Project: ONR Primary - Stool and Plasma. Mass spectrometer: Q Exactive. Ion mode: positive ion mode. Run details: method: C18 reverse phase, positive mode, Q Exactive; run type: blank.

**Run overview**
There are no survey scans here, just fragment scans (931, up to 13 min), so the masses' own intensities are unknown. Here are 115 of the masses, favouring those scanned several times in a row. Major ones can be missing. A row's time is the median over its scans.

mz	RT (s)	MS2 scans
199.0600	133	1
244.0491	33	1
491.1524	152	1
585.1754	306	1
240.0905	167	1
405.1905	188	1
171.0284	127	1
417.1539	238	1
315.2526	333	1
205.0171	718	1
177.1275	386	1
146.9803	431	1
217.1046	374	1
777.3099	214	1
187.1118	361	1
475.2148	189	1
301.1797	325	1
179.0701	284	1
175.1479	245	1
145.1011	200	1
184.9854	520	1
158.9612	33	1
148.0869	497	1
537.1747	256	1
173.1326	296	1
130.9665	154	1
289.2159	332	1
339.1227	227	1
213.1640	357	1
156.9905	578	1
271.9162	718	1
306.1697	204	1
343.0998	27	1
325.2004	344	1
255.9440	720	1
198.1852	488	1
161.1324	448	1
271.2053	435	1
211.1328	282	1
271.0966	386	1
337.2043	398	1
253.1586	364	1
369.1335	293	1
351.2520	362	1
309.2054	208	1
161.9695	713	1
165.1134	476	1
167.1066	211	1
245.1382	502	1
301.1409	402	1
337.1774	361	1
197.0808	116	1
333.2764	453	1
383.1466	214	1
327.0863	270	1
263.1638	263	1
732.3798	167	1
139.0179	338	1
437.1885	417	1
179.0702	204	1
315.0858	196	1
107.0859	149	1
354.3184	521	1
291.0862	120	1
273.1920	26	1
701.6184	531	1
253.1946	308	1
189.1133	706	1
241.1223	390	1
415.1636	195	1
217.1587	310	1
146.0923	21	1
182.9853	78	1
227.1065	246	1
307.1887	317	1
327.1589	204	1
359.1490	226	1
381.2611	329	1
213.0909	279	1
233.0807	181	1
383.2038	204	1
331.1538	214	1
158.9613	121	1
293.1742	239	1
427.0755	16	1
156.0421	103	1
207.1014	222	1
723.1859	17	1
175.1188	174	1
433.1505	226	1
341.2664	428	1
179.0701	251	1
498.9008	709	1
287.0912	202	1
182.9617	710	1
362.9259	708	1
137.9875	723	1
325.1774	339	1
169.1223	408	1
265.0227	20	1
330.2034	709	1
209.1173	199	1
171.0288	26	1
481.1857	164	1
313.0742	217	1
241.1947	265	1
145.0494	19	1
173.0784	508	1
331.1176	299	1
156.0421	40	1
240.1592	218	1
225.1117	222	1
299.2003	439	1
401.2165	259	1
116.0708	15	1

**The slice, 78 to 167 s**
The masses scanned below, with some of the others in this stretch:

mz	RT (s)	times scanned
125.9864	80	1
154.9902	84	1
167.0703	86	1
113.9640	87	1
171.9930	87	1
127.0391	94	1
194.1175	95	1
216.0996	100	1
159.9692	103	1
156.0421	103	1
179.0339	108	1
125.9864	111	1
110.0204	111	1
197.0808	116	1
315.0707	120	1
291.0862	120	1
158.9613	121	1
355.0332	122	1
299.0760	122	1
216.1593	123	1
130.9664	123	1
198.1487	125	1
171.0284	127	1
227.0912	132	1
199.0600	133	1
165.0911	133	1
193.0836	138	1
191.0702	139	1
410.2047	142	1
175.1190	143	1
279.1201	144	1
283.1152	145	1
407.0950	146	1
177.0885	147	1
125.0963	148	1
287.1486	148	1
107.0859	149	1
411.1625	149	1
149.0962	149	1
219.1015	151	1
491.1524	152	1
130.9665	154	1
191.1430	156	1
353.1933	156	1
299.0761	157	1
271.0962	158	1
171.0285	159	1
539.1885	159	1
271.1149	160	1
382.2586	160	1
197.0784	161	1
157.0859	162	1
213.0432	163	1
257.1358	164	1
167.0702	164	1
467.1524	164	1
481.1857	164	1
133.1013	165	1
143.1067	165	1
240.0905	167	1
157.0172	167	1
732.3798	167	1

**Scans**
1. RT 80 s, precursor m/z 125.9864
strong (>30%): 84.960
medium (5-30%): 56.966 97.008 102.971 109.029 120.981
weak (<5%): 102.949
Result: Likely calcium adduct ion: CaC3H4NO2+. Confidence 0.65.

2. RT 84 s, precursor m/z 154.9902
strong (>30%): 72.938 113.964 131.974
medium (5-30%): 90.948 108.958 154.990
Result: Reads as inorganic or metal-containing ion. Confidence 0.80.

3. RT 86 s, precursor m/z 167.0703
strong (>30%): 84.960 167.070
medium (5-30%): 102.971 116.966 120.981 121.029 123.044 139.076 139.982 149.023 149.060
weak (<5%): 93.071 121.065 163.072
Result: Likely formula C9H10O3 ([M+H]+, ion C9H11O3+).

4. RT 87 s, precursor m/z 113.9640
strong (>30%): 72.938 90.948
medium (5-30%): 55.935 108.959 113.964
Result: Likely iron adduct ion: FeC2H4NO+. Confidence 0.97.

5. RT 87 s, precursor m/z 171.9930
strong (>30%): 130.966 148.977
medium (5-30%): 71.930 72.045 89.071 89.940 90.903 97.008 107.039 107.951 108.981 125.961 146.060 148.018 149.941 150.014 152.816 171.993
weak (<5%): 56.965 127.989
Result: Reads as inorganic or metal-containing ion. Confidence 0.80.

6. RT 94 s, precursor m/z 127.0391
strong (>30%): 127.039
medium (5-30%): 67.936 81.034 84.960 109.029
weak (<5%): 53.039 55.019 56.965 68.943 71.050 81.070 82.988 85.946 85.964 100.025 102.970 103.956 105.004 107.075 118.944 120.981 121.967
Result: Ion formula probably C6H7O3+. The call may need more than this one scan.

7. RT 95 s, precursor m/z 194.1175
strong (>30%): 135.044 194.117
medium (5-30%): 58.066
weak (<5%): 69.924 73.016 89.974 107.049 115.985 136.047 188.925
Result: [M]+ of C11H16NO2; best candidate, uncertain: (4-carboxyphenyl)methyl-trimethylazanium, C[N+](C)(C)Cc1ccc(C(=O)O)cc1. Confidence 0.57.
Structure candidates for C11H16NO2 [M]+, most likely first:
57% (4-carboxyphenyl)methyl-trimethylazanium, C[N+](C)(C)Cc1ccc(C(=O)O)cc1
6% (3-carboxyphenyl)methyl-trimethylazanium, C[N+](C)(C)Cc1cccc(C(=O)O)c1
37% other
Peaks:
194.117 = C11H16NO2+ (precursor)
135.044 = C8H7O2+ loss of C3H9N
107.049 = C7H7O+ loss of C4H9NO
58.066 = C3H8N+ loss of C8H8O2

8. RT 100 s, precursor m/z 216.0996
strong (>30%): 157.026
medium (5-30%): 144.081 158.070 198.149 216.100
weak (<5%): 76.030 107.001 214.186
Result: Ion formula probably C11H15NNaO2+. Confidence 0.65.
Peaks:
216.100 = C11H15NNaO2+ (precursor)
157.026 = C8H6NaO2+ loss of C3H9N
144.081 = C10H10N+

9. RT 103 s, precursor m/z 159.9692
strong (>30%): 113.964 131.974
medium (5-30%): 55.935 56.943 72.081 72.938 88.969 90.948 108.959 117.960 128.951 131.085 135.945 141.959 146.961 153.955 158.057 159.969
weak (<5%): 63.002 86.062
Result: Reads as inorganic or metal-containing ion. Confidence 0.80.

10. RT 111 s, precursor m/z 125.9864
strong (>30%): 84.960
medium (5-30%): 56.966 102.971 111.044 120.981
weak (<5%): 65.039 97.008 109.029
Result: Likely calcium adduct ion: CaC3H4NO2+. Confidence 0.65.

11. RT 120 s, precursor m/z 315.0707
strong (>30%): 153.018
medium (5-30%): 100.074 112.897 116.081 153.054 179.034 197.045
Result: Ion formula probably C13H15O9+. Confidence 0.69.
Peaks:
197.045 = C9H9O5+ loss of C4H6O4
179.034 = C9H7O4+ loss of C4H8O5
153.054 = C8H9O3+ loss of C5H6O6
153.018 = C7H5O4+ loss of C6H10O5

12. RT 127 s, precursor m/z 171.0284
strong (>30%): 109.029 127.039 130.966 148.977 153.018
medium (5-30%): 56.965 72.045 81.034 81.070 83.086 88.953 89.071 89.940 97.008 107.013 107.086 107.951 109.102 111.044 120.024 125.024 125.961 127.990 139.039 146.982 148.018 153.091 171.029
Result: Likely formula C7H6O5 ([M+H]+, ion C7H7O5+). Much of the strong signal is not assigned to this ion.

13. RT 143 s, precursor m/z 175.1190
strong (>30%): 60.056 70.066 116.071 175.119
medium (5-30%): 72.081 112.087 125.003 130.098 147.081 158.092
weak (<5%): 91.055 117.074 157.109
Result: [M+H]+ of C6H14N4O2; best candidate, uncertain: Arginine, NC(N)=NCCCC(N)C(=O)O. Confidence 0.69. Class: Carboxylic acids and derivatives.
Structure candidates for C6H14N4O2 [M+H]+, most likely first:
69% Arginine, NC(N)=NCCCC(N)C(=O)O
31% other
Peaks:
175.119 = C6H15N4O2+ (precursor)
158.092 = C6H12N3O2+ loss of NH3
157.109 = C6H13N4O+ loss of H2O
130.098 = C5H12N3O+ loss of CH3NO
116.071 = C5H10NO2+ loss of CH5N3
112.087 = C5H10N3+ loss of CH5NO2
72.081 = C4H10N+ loss of C2H5N3O2
70.066 = C4H8N+ loss of C2H7N3O2

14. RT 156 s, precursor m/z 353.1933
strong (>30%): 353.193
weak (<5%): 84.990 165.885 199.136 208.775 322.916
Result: Ion formula probably C17H30NaO6+. Another ion of the same compound would help confirm this.

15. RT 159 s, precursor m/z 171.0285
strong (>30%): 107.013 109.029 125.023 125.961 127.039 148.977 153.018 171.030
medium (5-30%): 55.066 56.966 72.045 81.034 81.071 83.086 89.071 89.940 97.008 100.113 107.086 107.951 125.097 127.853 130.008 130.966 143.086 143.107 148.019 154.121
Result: Likely formula C7H6O5 ([M+H]+, ion C7H7O5+).

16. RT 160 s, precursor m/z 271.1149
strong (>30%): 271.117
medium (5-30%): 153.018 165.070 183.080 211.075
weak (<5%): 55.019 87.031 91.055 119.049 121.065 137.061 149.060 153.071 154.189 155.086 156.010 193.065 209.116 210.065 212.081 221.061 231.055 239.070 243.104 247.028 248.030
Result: Small ions: 155.086 C12H11+, 153.071 C12H9+, 121.065 C8H9O+.

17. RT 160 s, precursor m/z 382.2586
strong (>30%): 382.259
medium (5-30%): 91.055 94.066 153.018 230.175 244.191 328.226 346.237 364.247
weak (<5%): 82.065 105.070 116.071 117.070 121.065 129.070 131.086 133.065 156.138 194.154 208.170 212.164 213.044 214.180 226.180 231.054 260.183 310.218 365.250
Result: Likely formula C21H35NO5 ([M+H]+, ion C21H36NO5+). Confidence 0.96.
Peaks:
382.259 = C21H36NO5+ (precursor)
346.237 = C21H32NO3+ loss of 2 H2O
310.218 = C21H28NO+
244.191 = C13H26NO3+ loss of C8H10O2
230.175 = C12H24NO3+ loss of C9H12O2
226.180 = C13H24NO2+ loss of C8H12O3
214.180 = C12H24NO2+ loss of C9H12O3
212.164 = C12H22NO2+ loss of C9H14O3
208.170 = C13H22NO+ loss of C8H14O4
194.154 = C12H20NO+ loss of C9H16O4
156.138 = C9H18NO+
153.018 = C7H5O4+
133.065 = C9H9O+
131.086 = C10H11+
129.070 = C10H9+
121.065 = C8H9O+
117.070 = C9H9+
116.071 = C5H10NO2+
105.070 = C8H9+
94.066 = C6H8N+
91.055 = C7H7+
82.065 = C5H8N+

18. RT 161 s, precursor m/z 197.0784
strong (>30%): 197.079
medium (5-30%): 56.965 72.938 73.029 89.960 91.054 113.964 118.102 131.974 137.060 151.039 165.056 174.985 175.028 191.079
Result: Ion formula probably C8H14NaO4+. Another ion of the same compound would help confirm this.

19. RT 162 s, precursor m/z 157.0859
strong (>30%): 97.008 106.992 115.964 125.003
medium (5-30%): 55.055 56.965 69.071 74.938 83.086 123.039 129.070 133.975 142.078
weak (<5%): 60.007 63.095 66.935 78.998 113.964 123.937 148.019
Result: Composition C8H13O3+; not identified further. A better scan would help confirm this. Much of the strong signal is not assigned to this ion.

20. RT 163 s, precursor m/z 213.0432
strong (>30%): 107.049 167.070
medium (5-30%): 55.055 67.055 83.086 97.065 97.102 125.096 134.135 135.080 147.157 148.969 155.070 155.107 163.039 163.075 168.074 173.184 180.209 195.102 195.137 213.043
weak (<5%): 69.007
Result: Small ions: 107.049 C7H7O+, 97.065 C6H9O+.

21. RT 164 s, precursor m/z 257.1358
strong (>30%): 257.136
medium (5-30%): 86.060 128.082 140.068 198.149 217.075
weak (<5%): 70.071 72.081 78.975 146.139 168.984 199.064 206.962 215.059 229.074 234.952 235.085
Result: Small ions: 128.082 C5H10N3O+, 86.060 C4H8NO+, 72.081 C4H10N+.

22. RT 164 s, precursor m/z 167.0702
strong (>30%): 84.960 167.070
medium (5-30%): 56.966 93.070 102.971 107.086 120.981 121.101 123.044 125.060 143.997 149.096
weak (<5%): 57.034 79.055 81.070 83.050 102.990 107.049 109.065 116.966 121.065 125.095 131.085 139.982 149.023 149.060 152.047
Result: Likely formula C9H10O3 ([M+H]+, ion C9H11O3+).

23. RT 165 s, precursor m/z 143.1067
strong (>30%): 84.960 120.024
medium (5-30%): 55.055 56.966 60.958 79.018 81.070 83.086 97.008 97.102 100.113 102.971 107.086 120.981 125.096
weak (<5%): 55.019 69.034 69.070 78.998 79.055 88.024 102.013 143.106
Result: Likely formula C8H14O2 ([M+H]+, ion C8H15O2+). Much of the strong signal is not assigned to this ion.

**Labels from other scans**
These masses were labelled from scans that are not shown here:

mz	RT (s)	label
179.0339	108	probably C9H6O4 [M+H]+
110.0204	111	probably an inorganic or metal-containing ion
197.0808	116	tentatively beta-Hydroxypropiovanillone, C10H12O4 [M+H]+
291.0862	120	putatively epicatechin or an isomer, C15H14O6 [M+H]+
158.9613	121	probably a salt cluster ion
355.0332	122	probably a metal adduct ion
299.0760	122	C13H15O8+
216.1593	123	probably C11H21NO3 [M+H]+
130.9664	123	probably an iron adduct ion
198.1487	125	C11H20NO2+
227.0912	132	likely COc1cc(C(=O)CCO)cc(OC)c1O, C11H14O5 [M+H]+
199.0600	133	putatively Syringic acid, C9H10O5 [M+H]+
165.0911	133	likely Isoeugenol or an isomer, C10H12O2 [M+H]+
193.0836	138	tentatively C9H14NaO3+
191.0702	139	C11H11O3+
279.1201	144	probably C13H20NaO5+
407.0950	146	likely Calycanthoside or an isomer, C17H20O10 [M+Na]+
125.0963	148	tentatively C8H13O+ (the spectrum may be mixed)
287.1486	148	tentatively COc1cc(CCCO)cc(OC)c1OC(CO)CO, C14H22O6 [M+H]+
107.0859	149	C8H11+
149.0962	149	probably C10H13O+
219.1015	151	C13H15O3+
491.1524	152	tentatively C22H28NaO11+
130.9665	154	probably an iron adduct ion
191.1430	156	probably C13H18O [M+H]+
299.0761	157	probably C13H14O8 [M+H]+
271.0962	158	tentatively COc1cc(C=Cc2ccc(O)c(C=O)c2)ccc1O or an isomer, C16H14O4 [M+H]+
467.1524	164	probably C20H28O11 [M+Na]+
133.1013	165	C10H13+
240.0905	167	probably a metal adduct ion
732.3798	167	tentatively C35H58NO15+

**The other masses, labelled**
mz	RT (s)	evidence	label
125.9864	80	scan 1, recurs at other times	probably a calcium adduct ion (perhaps background, or a peak's tail)
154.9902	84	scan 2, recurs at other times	probably an inorganic or metal-containing ion (perhaps background, or a peak's tail)
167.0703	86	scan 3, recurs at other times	probably C9H10O3 [M+H]+ (perhaps background, or a peak's tail)
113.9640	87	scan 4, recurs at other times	probably an iron adduct ion (perhaps background, or a peak's tail)
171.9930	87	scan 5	probably an inorganic or metal-containing ion
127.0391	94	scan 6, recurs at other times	tentatively C6H7O3+ (perhaps background, or a peak's tail)
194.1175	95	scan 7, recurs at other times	tentatively (4-carboxyphenyl)methyl-trimethylazanium, C11H16NO2 [M]+, usually a lab contaminant (perhaps background, or a peak's tail)
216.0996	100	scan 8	tentatively C11H15NNaO2+
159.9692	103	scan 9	probably an inorganic or metal-containing ion
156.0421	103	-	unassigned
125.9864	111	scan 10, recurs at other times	probably a calcium adduct ion (perhaps background, or a peak's tail)
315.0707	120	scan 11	tentatively C13H15O9+
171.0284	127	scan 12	probably C7H6O5 [M+H]+ (the spectrum may be mixed)
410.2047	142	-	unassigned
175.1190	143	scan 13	tentatively Arginine, C6H14N4O2 [M+H]+
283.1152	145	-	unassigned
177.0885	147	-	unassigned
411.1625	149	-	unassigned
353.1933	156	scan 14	tentatively C17H30NaO6+
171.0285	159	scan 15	probably C7H6O5 [M+H]+
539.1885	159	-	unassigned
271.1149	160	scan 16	unassigned
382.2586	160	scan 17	probably C21H35NO5 [M+H]+
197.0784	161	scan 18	tentatively C8H14NaO4+
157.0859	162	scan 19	probably C8H13O3+ (the spectrum may be mixed)
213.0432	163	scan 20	unassigned
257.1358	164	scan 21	unassigned
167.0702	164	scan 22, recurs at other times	probably C9H10O3 [M+H]+ (perhaps background, or a peak's tail)
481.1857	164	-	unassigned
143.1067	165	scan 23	probably C8H14O2 [M+H]+ (the spectrum may be mixed)
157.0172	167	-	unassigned